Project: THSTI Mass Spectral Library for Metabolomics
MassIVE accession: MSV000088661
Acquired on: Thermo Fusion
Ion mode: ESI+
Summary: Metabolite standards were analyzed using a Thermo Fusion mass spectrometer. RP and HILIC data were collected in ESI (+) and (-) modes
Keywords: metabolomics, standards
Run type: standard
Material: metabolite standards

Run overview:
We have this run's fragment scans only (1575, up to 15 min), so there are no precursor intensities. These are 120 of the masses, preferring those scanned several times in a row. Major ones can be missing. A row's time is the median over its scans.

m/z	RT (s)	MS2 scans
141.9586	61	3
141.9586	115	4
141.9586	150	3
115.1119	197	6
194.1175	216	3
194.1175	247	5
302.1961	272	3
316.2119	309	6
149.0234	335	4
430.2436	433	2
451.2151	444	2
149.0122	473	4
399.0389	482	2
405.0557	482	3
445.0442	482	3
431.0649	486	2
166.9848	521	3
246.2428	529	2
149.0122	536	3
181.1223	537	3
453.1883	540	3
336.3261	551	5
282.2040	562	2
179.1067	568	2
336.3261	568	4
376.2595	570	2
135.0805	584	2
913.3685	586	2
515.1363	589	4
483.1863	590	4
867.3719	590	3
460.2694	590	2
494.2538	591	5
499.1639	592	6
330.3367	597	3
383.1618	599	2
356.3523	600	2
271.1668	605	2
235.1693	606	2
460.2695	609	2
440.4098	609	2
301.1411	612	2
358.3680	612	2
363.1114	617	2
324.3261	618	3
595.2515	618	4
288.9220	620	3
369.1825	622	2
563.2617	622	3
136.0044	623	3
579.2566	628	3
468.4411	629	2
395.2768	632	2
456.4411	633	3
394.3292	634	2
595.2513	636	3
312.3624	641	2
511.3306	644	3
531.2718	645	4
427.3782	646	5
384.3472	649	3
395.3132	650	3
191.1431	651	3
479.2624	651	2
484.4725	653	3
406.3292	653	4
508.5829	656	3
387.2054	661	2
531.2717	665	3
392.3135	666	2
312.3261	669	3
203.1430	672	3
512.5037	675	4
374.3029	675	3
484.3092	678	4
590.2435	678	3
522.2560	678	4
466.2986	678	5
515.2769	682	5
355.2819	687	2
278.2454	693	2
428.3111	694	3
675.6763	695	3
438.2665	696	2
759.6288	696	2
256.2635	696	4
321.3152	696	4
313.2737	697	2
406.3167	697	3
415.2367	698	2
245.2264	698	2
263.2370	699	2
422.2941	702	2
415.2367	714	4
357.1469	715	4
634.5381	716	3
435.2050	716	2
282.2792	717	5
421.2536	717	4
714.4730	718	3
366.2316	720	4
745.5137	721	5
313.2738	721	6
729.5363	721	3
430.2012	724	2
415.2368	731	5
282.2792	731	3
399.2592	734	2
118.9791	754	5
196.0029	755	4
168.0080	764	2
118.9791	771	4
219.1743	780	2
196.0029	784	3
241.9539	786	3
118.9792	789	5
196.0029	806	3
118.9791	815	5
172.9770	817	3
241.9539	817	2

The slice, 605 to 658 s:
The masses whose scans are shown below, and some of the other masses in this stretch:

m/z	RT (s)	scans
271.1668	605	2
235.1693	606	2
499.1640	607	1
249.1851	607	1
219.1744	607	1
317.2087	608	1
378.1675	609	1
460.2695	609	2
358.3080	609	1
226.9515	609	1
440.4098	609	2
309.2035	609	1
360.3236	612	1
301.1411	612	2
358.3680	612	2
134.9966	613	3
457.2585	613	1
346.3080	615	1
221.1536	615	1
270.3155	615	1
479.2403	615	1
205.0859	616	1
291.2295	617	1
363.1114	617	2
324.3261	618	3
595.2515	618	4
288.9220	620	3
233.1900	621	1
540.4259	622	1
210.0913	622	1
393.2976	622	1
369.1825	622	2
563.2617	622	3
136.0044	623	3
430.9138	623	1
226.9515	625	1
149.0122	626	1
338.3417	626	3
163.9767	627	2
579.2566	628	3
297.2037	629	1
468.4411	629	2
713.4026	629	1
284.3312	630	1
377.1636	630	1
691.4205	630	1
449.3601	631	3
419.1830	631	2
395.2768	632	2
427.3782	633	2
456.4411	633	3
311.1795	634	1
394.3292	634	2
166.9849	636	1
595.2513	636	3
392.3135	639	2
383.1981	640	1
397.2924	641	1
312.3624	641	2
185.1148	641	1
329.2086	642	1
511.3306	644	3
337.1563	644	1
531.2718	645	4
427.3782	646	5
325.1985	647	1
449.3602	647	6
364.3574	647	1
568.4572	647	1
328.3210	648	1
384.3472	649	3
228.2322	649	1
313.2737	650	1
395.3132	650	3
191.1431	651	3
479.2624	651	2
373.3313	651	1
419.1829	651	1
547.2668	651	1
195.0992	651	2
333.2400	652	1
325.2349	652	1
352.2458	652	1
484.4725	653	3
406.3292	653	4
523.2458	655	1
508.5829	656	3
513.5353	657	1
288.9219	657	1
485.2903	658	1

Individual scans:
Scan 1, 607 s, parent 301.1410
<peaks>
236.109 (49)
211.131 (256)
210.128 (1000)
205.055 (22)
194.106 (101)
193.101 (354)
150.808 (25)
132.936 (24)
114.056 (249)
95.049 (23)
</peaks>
Ion formula C16H22NaO4+; adduct and structure open. This scan alone may not settle the call. Much of the strong signal is not assigned to this ion.

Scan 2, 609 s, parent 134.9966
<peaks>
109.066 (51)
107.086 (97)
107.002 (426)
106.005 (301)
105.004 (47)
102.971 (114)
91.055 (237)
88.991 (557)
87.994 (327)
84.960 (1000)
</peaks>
Likely calcium adduct ion: CaC2H7O4+.

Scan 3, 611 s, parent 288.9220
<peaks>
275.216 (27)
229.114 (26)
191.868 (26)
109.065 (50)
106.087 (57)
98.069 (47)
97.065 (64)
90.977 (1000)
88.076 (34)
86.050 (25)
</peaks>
Likely inorganic or metal-containing ion. This scan alone may not settle the call.

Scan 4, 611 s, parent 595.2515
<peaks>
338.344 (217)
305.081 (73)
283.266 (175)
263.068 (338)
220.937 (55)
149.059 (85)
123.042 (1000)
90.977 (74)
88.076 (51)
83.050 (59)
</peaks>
Best ion formula, uncertain: C31H40NaO10+.
Peaks:
  83.050 C5H7O+
  123.042 C5H8NaO2+
  149.059 C7H10NaO2+
  263.068 C15H12NaO3+
  305.081 C19H13O4+

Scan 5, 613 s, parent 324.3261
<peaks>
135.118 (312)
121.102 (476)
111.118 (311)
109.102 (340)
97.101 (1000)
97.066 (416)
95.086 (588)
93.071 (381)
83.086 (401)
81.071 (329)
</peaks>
Tentatively the lipid FA 21:1 amide (C21H41NO, [M+H]+).
Peaks:
  81.071 C6H9+
  83.086 C6H11+
  93.071 C7H9+
  95.086 C7H11+
  97.066 C6H9O+
  97.101 C7H13+
  109.102 C8H13+
  111.118 C8H15+
  121.102 C9H13+
  135.118 C10H15+

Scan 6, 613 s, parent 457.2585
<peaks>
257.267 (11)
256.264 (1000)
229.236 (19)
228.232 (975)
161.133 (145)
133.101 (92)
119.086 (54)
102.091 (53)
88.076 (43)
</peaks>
Best ion formula, uncertain: C27H37O6+. Another ion of the same compound would help confirm this. Much of the strong signal is not assigned to this ion.

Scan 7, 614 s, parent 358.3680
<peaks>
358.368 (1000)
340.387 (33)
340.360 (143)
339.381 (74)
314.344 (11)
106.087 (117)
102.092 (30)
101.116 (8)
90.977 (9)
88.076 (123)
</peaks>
Ion formula C22H48NO2+; adduct and structure open. This scan alone may not settle the call.

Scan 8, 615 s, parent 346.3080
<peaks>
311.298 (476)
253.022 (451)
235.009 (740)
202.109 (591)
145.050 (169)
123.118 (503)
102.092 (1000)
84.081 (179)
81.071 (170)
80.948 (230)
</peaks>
Elutes with scan 5, and together they fit one molecule, C21H41NO, as [M+H]+ there and [M+Na]+ here. So this ion is probably C21H41NNaO+.

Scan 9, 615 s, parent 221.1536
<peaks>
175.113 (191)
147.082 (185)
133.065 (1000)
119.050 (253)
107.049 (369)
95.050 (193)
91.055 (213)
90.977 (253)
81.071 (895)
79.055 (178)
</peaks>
Ion C14H21O2+, likely [M+H]+ of C14H20O2; structure open.
Ranked candidates for C14H20O2 [M+H]+:
  1-(2-ethoxyphenyl)-4-methylpentan-1-one, CCOc1ccccc1C(=O)CCC(C)C, p=0.08
  1-(4-ethoxyphenyl)-4-methylpentan-1-one, CCOc1ccc(C(=O)CCC(C)C)cc1, p=0.08
  not listed, p=0.84
Peaks:
  79.055 C6H7+
  81.071 C6H9+
  91.055 C7H7+
  95.050 C6H7O+
  107.049 C7H7O+
  119.050 C8H7O+
  133.065 C9H9O+ (C5H12O lost)
  147.082 C10H11O+ (C4H10O lost)

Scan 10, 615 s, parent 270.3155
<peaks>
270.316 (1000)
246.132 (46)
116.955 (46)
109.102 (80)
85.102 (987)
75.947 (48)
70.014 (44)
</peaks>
Ion formula C18H40N+; adduct and structure open. Likely class: Organonitrogen compounds.
Peaks:
  85.102 C6H13+
  270.316 C18H40N+ precursor

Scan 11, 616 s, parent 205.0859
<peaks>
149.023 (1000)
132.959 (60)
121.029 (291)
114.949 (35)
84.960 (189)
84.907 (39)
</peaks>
Ion formula C12H13O3+; adduct and structure open.
Peaks:
  121.029 C7H5O2+ (C5H8O lost)
  149.023 C8H5O3+ (C4H8 lost)

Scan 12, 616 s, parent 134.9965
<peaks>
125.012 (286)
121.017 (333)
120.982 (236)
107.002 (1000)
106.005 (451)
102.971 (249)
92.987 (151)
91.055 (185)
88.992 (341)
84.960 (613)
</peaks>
Likely calcium adduct ion: CaC2H7O4+.

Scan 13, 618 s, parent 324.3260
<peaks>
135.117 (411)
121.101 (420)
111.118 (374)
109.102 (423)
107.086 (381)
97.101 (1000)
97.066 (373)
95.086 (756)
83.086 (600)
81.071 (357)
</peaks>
Tentatively the lipid FA 21:1 amide (C21H41NO, [M+H]+).
Peaks:
  81.071 C6H9+
  83.086 C6H11+
  95.086 C7H11+
  97.066 C6H9O+
  97.101 C7H13+
  107.086 C8H11+
  109.102 C8H13+
  111.118 C8H15+
  121.101 C9H13+
  135.117 C10H15+

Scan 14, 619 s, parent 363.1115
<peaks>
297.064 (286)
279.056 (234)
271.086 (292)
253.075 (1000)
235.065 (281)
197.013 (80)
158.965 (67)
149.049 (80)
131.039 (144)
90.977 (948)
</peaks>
Likely metal adduct ion.

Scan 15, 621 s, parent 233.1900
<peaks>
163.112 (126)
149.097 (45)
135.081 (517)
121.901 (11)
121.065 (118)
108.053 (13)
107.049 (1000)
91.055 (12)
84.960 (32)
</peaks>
Ion formula C16H25O+; adduct and structure open.
Peaks:
  107.049 C7H7O+
  121.065 C8H9O+
  135.081 C9H11O+ (C7H14 lost)
  149.097 C10H13O+ (C6H12 lost)
  163.112 C11H15O+ (C5H10 lost)

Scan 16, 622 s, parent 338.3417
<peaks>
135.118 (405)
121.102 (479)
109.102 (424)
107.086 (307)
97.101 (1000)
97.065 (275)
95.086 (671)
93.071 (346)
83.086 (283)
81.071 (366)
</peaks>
Ion C22H44NO+, likely [M+H]+ of C22H43NO; structure open. Likely class: Fatty Acyls.
Peaks:
  81.071 C6H9+
  83.086 C6H11+
  93.071 C7H9+
  95.086 C7H11+
  97.065 C6H9O+
  97.101 C7H13+
  107.086 C8H11+
  109.102 C8H13+
  121.102 C9H13+
  135.118 C10H15+

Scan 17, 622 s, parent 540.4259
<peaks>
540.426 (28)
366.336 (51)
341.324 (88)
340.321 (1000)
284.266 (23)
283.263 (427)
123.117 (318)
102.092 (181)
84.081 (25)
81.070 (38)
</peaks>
Ion C31H58NO6+, likely [M+H]+ of C31H57NO6; structure open. Likely class: Fatty Acyls.
Ranked candidates for C31H57NO6 [M+H]+:
  CCCCCCCCCCCCCCCC(=O)OCCN1C(C)(C)CC(OC(=O)CCC(=O)O)CC1(C)C (in silico), p=0.23
  not listed, p=0.77
Peaks:
  102.092 C5H12NO+
  123.117 C9H15+
  283.263 C18H35O2+
  340.321 C21H42NO2+
  540.426 C31H58NO6+ precursor

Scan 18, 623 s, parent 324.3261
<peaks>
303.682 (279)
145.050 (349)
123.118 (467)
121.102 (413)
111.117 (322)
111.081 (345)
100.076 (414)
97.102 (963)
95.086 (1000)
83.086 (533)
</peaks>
Ion formula C21H42NO+; adduct and structure open.
Peaks:
  83.086 C6H11+
  95.086 C7H11+
  97.102 C7H13+
  100.076 C5H10NO+
  111.081 C7H11O+
  111.117 C8H15+
  121.102 C9H13+
  123.118 C9H15+

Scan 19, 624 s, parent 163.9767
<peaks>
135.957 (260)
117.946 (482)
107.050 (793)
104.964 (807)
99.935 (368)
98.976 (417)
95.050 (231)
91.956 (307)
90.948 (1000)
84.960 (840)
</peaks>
Likely inorganic or metal-containing ion.

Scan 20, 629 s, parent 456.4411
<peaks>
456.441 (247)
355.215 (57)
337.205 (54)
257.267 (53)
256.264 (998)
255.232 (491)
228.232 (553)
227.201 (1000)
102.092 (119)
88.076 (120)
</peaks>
Best ion formula, uncertain: C28H58NO3+.
Peaks:
  88.076 C4H10NO+
  102.092 C5H12NO+
  227.201 C14H27O2+
  228.232 C14H30NO+
  255.232 C16H31O2+
  256.264 C16H34NO+
  456.441 C28H58NO3+ precursor

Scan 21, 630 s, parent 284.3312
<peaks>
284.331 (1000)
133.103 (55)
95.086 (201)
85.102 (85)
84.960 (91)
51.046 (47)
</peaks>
Ion formula C19H42N+; adduct and structure open.

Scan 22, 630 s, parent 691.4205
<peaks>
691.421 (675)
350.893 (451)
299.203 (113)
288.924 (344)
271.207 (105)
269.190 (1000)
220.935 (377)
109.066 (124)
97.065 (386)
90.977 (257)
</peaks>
Best ion formula, uncertain: C42H59O8+.

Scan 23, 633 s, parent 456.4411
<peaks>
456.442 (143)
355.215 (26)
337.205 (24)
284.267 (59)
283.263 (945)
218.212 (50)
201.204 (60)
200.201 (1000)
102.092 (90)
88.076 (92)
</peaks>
Best ion formula, uncertain: C28H58NO3+. This scan alone may not settle the call.
Peaks:
  88.076 C4H10NO+
  102.092 C5H12NO+
  200.201 C12H26NO+
  218.212 C12H28NO2+
  283.263 C18H35O2+
  456.442 C28H58NO3+ precursor

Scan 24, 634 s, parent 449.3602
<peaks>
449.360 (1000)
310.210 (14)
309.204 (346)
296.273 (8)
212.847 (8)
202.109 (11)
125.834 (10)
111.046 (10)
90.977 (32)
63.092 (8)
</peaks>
Ion C26H50NaO4+, likely [M+Na]+ of C26H50O4; structure open. Likely class: Fatty Acyls.
Ranked candidates for C26H50O4 [M+Na]+:
  bis(8-methylnonyl) hexanedioate, CC(C)CCCCCCCOC(=O)CCCCC(=O)OCCCCCCCC(C)C, p=0.24
  bis(2-propylheptyl) hexanedioate, CCCCCC(CCC)COC(=O)CCCCC(=O)OCC(CCC)CCCCC, p=0.13
  bis(2-ethyloctyl) hexanedioate, CCCCCCC(CC)COC(=O)CCCCC(=O)OCC(CC)CCCCCC, p=0.05
  bis(5-methyl-2-propan-2-ylhexyl) hexanedioate, CC(C)CCC(COC(=O)CCCCC(=O)OCC(CCC(C)C)C(C)C)C(C)C, p=0.04
  not listed, p=0.54
Peaks:
  309.204 C16H30NaO4+
  449.360 C26H50NaO4+ precursor

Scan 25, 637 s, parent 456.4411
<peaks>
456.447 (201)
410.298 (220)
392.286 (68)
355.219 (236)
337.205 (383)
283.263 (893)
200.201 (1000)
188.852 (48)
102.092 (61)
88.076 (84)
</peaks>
Ion formula C28H58NO3+; adduct and structure open.
Peaks:
  200.201 C12H26NO+
  283.263 C18H35O2+
  456.447 C28H58NO3+ precursor

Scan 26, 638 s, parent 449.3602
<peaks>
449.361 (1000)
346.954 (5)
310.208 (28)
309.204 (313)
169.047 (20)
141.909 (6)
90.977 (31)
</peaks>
Ion C26H50NaO4+, likely [M+Na]+ of C26H50O4; structure open. Likely class: Fatty Acyls.
Ranked candidates for C26H50O4 [M+Na]+:
  bis(8-methylnonyl) hexanedioate, CC(C)CCCCCCCOC(=O)CCCCC(=O)OCCCCCCCC(C)C, p=0.24
  bis(2-propylheptyl) hexanedioate, CCCCCC(CCC)COC(=O)CCCCC(=O)OCC(CCC)CCCCC, p=0.13
  bis(2-ethyloctyl) hexanedioate, CCCCCCC(CC)COC(=O)CCCCC(=O)OCC(CC)CCCCCC, p=0.05
  bis(5-methyl-2-propan-2-ylhexyl) hexanedioate, CC(C)CCC(COC(=O)CCCCC(=O)OCC(CCC(C)C)C(C)C)C(C)C, p=0.04
  not listed, p=0.54
Peaks:
  169.047 C6H10NaO4+
  309.204 C16H30NaO4+
  449.361 C26H50NaO4+ precursor

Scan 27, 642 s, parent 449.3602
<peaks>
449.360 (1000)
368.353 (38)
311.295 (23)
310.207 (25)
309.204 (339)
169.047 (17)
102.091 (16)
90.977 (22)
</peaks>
Ion C26H50NaO4+, likely [M+Na]+ of C26H50O4; structure open. Likely class: Fatty Acyls.
Ranked candidates for C26H50O4 [M+Na]+:
  bis(8-methylnonyl) hexanedioate, CC(C)CCCCCCCOC(=O)CCCCC(=O)OCCCCCCCC(C)C, p=0.24
  bis(2-propylheptyl) hexanedioate, CCCCCC(CCC)COC(=O)CCCCC(=O)OCC(CCC)CCCCC, p=0.13
  bis(2-ethyloctyl) hexanedioate, CCCCCCC(CC)COC(=O)CCCCC(=O)OCC(CC)CCCCCC, p=0.05
  bis(5-methyl-2-propan-2-ylhexyl) hexanedioate, CC(C)CCC(COC(=O)CCCCC(=O)OCC(CCC(C)C)C(C)C)C(C)C, p=0.04
  not listed, p=0.54
Peaks:
  169.047 C6H10NaO4+
  309.204 C16H30NaO4+
  311.295 C20H39O2+
  449.360 C26H50NaO4+ precursor

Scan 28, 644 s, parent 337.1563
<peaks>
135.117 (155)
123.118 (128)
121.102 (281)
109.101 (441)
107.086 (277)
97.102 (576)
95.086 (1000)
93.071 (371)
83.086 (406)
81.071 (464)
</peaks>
Best ion formula, uncertain: C20H26KO2+. Another ion of the same compound would help confirm this.
Peaks:
  81.071 C6H9+
  83.086 C6H11+
  93.071 C7H9+
  95.086 C7H11+
  97.102 C7H13+
  107.086 C8H11+
  109.101 C8H13+
  121.102 C9H13+
  123.118 C9H15+
  135.117 C10H15+

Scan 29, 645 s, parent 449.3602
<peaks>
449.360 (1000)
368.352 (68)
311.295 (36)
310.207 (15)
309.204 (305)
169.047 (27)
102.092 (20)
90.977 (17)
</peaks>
Ion C26H50NaO4+, likely [M+Na]+ of C26H50O4; structure open. Likely class: Fatty Acyls.
Ranked candidates for C26H50O4 [M+Na]+:
  bis(8-methylnonyl) hexanedioate, CC(C)CCCCCCCOC(=O)CCCCC(=O)OCCCCCCCC(C)C, p=0.24
  bis(2-propylheptyl) hexanedioate, CCCCCC(CCC)COC(=O)CCCCC(=O)OCC(CCC)CCCCC, p=0.13
  bis(2-ethyloctyl) hexanedioate, CCCCCCC(CC)COC(=O)CCCCC(=O)OCC(CC)CCCCCC, p=0.05
  bis(5-methyl-2-propan-2-ylhexyl) hexanedioate, CC(C)CCC(COC(=O)CCCCC(=O)OCC(CCC(C)C)C(C)C)C(C)C, p=0.04
  not listed, p=0.54
Peaks:
  169.047 C6H10NaO4+
  309.204 C16H30NaO4+
  311.295 C20H39O2+
  449.360 C26H50NaO4+ precursor

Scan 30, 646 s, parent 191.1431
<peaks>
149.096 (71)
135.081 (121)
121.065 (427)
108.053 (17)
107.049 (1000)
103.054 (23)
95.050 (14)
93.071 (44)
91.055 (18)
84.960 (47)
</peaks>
Ion formula C13H19O+; adduct and structure open.
Peaks:
  93.071 C7H9+ (C6H10O lost)
  107.049 C7H7O+ (C6H12 lost)
  121.065 C8H9O+ (C5H10 lost)
  135.081 C9H11O+ (C4H8 lost)
  149.096 C10H13O+ (C3H6 lost)

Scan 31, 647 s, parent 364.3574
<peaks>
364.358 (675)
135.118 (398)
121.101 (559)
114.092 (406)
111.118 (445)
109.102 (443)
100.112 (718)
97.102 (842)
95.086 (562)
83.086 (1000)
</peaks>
Ion C24H46NO+, likely [M+H]+ of C24H45NO; structure open.
Peaks:
  83.086 C6H11+
  95.086 C7H11+
  97.102 C7H13+
  100.112 C6H14N+
  109.102 C8H13+
  111.118 C8H15+
  114.092 C6H12NO+
  121.101 C9H13+
  135.118 C10H15+
  364.358 C24H46NO+ precursor

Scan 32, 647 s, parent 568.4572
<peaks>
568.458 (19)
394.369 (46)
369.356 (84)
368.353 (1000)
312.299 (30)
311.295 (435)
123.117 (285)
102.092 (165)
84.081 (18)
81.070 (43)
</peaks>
Ion formula C33H62NO6+; adduct and structure open. Likely class: Fatty Acyls.
Peaks:
  81.070 C6H9+
  102.092 C5H12NO+
  123.117 C9H15+
  311.295 C20H39O2+
  368.353 C23H46NO2+
  394.369 C25H48NO2+
  568.458 C33H62NO6+ precursor

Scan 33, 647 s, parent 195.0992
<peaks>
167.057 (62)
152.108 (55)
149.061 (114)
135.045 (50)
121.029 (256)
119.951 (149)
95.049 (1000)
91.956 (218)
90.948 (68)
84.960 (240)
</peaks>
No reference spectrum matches. No formula scored well.

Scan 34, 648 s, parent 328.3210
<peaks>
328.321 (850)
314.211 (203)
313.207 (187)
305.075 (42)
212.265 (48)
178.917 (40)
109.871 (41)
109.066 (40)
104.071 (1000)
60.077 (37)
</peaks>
Ion formula C20H42NO2+; adduct and structure open.
Peaks:
  104.071 C4H10NO2+
  328.321 C20H42NO2+ precursor

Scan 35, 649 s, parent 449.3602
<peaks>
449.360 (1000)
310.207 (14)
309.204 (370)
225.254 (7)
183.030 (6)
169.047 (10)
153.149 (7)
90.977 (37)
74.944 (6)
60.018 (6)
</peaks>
Ion C26H50NaO4+, likely [M+Na]+ of C26H50O4; structure open. Likely class: Fatty Acyls.
Ranked candidates for C26H50O4 [M+Na]+:
  bis(8-methylnonyl) hexanedioate, CC(C)CCCCCCCOC(=O)CCCCC(=O)OCCCCCCCC(C)C, p=0.24
  bis(2-propylheptyl) hexanedioate, CCCCCC(CCC)COC(=O)CCCCC(=O)OCC(CCC)CCCCC, p=0.13
  bis(2-ethyloctyl) hexanedioate, CCCCCCC(CC)COC(=O)CCCCC(=O)OCC(CC)CCCCCC, p=0.05
  bis(5-methyl-2-propan-2-ylhexyl) hexanedioate, CC(C)CCC(COC(=O)CCCCC(=O)OCC(CCC(C)C)C(C)C)C(C)C, p=0.04
  not listed, p=0.54
Peaks:
  309.204 C16H30NaO4+
  449.360 C26H50NaO4+ precursor

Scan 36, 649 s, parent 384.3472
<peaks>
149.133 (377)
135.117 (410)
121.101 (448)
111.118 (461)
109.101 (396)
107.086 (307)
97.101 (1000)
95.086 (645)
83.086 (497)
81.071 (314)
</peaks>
Ion C23H46NO3+, likely [M+H]+ of C23H45NO3; structure open. Likely class: Fatty Acyls.
Ranked candidates for C23H45NO3 [M+H]+:
  23-amino-23-oxotricosanoic acid, NC(=O)CCCCCCCCCCCCCCCCCCCCCC(=O)O, p=0.13
  not listed, p=0.87
Peaks:
  81.071 C6H9+
  83.086 C6H11+
  95.086 C7H11+
  97.101 C7H13+
  107.086 C8H11+
  109.101 C8H13+
  111.118 C8H15+
  121.101 C9H13+
  135.117 C10H15+
  149.133 C11H17+

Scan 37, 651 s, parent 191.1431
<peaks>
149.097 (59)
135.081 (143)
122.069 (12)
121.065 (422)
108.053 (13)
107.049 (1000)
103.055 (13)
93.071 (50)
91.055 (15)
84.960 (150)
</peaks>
Ion formula C13H19O+; adduct and structure open.
Peaks:
  93.071 C7H9+ (C6H10O lost)
  107.049 C7H7O+ (C6H12 lost)
  121.065 C8H9O+ (C5H10 lost)
  135.081 C9H11O+ (C4H8 lost)
  149.097 C10H13O+ (C3H6 lost)

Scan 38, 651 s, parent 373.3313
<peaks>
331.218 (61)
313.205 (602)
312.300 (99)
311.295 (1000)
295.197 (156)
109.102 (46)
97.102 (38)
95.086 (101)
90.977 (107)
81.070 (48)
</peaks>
Best ion formula, uncertain: C22H45O4+. This spectrum alone may not be enough to confirm it.
Ranked candidates for C22H44O4 [M+H]+:
  2-(2-hydroxyethoxy)ethyl octadecanoate, CCCCCCCCCCCCCCCCCC(=O)OCCOCCO, p=0.41
  not listed, p=0.59
Peaks:
  81.070 C6H9+
  95.086 C7H11+
  109.102 C8H13+
  311.295 C20H39O2+ (C2H6O2 lost)

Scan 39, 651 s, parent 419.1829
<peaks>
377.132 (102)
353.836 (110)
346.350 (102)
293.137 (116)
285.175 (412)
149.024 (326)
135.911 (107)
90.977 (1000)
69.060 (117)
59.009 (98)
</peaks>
Best ion formula, uncertain: C24H28NaO5+. Another ion of the same compound would help confirm this.

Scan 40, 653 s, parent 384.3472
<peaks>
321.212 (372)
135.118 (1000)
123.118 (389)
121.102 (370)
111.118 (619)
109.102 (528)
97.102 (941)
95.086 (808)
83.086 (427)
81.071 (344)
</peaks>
Ion C23H46NO3+, likely [M+H]+ of C23H45NO3; structure open. Likely class: Fatty Acyls.
Ranked candidates for C23H45NO3 [M+H]+:
  23-amino-23-oxotricosanoic acid, NC(=O)CCCCCCCCCCCCCCCCCCCCCC(=O)O, p=0.12
  not listed, p=0.88
Peaks:
  81.071 C6H9+
  83.086 C6H11+
  95.086 C7H11+
  97.102 C7H13+
  109.102 C8H13+
  111.118 C8H15+
  121.102 C9H13+
  123.118 C9H15+
  135.118 C10H15+

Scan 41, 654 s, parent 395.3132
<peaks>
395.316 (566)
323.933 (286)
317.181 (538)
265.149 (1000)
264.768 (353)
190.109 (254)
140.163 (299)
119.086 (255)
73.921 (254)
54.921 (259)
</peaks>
Ion formula C22H44NaO4+; adduct and structure open. Another ion of the same compound would help confirm this.

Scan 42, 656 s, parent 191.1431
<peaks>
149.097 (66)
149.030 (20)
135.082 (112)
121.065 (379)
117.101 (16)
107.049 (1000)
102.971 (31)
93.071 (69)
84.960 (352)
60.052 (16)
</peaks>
Ion formula C13H19O+; adduct and structure open.
Peaks:
  93.071 C7H9+ (C6H10O lost)
  107.049 C7H7O+ (C6H12 lost)
  121.065 C8H9O+ (C5H10 lost)
  135.082 C9H11O+ (C4H8 lost)
  149.097 C10H13O+ (C3H6 lost)

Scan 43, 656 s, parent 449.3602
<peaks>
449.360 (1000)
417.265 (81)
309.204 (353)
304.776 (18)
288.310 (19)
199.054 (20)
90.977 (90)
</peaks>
Ion C26H50NaO4+, likely [M+Na]+ of C26H50O4; structure open.
Ranked candidates for C26H50O4 [M+Na]+:
  bis(8-methylnonyl) hexanedioate, CC(C)CCCCCCCOC(=O)CCCCC(=O)OCCCCCCCC(C)C, p=0.10
  didecyl hexanedioate, CCCCCCCCCCOC(=O)CCCCC(=O)OCCCCCCCCCC, p=0.05
  not listed, p=0.85
Peaks:
  309.204 C16H30NaO4+
  449.360 C26H50NaO4+ precursor

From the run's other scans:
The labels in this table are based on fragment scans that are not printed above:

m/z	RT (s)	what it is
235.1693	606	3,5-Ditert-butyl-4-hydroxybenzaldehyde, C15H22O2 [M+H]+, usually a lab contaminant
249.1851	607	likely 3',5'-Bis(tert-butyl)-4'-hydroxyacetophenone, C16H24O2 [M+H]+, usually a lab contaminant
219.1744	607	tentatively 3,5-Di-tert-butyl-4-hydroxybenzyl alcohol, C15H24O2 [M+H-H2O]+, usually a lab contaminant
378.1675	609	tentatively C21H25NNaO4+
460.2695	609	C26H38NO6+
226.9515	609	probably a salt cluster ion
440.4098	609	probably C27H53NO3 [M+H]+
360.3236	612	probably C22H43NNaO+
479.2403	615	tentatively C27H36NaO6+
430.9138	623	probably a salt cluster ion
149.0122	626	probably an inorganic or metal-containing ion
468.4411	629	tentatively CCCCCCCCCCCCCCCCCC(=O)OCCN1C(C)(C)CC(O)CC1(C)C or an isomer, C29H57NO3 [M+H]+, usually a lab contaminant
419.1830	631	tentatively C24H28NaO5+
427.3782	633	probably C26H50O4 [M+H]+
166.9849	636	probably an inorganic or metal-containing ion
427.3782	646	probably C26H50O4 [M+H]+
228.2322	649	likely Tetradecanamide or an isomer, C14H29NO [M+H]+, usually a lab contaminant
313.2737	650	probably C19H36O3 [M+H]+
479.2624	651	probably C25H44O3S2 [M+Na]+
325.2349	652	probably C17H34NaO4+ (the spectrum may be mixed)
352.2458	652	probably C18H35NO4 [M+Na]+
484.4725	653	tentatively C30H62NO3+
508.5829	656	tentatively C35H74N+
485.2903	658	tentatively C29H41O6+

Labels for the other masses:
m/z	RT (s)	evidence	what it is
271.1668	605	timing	probably [M+Na]+ of the molecule that gives 249.1851 (likely 3',5'-Bis(tert-butyl)-4'-hydroxyacetophenone), usually a lab contaminant
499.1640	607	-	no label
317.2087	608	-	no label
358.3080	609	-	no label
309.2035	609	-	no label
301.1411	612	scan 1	probably C16H22NaO4+ (the spectrum may be mixed)
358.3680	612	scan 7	probably C22H48NO2+
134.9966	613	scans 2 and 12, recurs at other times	probably a calcium adduct ion (perhaps background, or a peak's tail)
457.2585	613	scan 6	tentatively C27H37O6+ (the spectrum may be mixed)
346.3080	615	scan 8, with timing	probably [M+Na]+ of the molecule that gives 324.3261 (tentatively FA 21:1 amide), usually a lab contaminant
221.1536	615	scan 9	probably C14H20O2 [M+H]+
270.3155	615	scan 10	C18H40N+
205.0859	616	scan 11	C12H13O3+
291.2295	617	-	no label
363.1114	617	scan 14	probably a metal adduct ion
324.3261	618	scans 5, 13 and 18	tentatively FA 21:1 amide, C21H41NO [M+H]+, usually a lab contaminant
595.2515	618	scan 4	tentatively C31H40NaO10+
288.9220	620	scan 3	probably an inorganic or metal-containing ion
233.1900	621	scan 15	C16H25O+
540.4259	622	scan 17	probably C31H57NO6 [M+H]+
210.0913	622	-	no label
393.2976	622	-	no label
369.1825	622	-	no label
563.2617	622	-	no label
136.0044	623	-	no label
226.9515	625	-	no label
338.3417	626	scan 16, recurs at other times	probably C22H43NO [M+H]+ (perhaps background, or a peak's tail)
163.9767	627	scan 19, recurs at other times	probably an inorganic or metal-containing ion (perhaps background, or a peak's tail)
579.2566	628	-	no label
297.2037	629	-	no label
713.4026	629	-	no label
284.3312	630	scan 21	probably C19H42N+
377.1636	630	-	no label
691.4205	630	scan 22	tentatively C42H59O8+
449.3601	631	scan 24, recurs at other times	probably C26H50O4 [M+Na]+ (perhaps background, or a peak's tail)
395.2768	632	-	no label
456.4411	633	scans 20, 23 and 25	tentatively C28H58NO3+
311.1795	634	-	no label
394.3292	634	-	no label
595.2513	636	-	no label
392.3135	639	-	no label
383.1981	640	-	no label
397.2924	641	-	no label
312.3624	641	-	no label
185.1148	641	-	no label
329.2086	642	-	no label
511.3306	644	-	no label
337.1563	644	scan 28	tentatively C20H26KO2+
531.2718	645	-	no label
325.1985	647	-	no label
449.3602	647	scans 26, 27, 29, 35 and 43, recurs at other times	probably C26H50O4 [M+Na]+ (perhaps background, or a peak's tail)
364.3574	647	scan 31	probably C24H45NO [M+H]+
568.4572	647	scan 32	C33H62NO6+
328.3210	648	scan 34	C20H42NO2+
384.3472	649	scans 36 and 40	probably C23H45NO3 [M+H]+
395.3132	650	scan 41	probably C22H44NaO4+
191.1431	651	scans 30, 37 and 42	C13H19O+
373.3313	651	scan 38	tentatively C22H45O4+
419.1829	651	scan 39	tentatively C24H28NaO5+
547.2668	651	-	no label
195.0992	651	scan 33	no label
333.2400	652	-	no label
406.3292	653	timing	probably [M+Na]+ of the molecule that gives 384.3472 (C23H45NO3)
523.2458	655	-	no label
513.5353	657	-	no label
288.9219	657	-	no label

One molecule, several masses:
- At 607 s, 2 masses probably come from one molecule, likely 3',5'-Bis(tert-butyl)-4'-hydroxyacetophenone (C16H24O2), usually a lab contaminant: 249.1851 [M+H]+ and 271.1668 [M+Na]+.
- At 618 s, 2 masses probably come from one molecule, tentatively FA 21:1 amide (C21H41NO), usually a lab contaminant: 324.3261 [M+H]+ and 346.3080 [M+Na]+.
- At 649 s, 2 masses probably come from one molecule, C23H45NO3: 384.3472 [M+H]+ and 406.3292 [M+Na]+.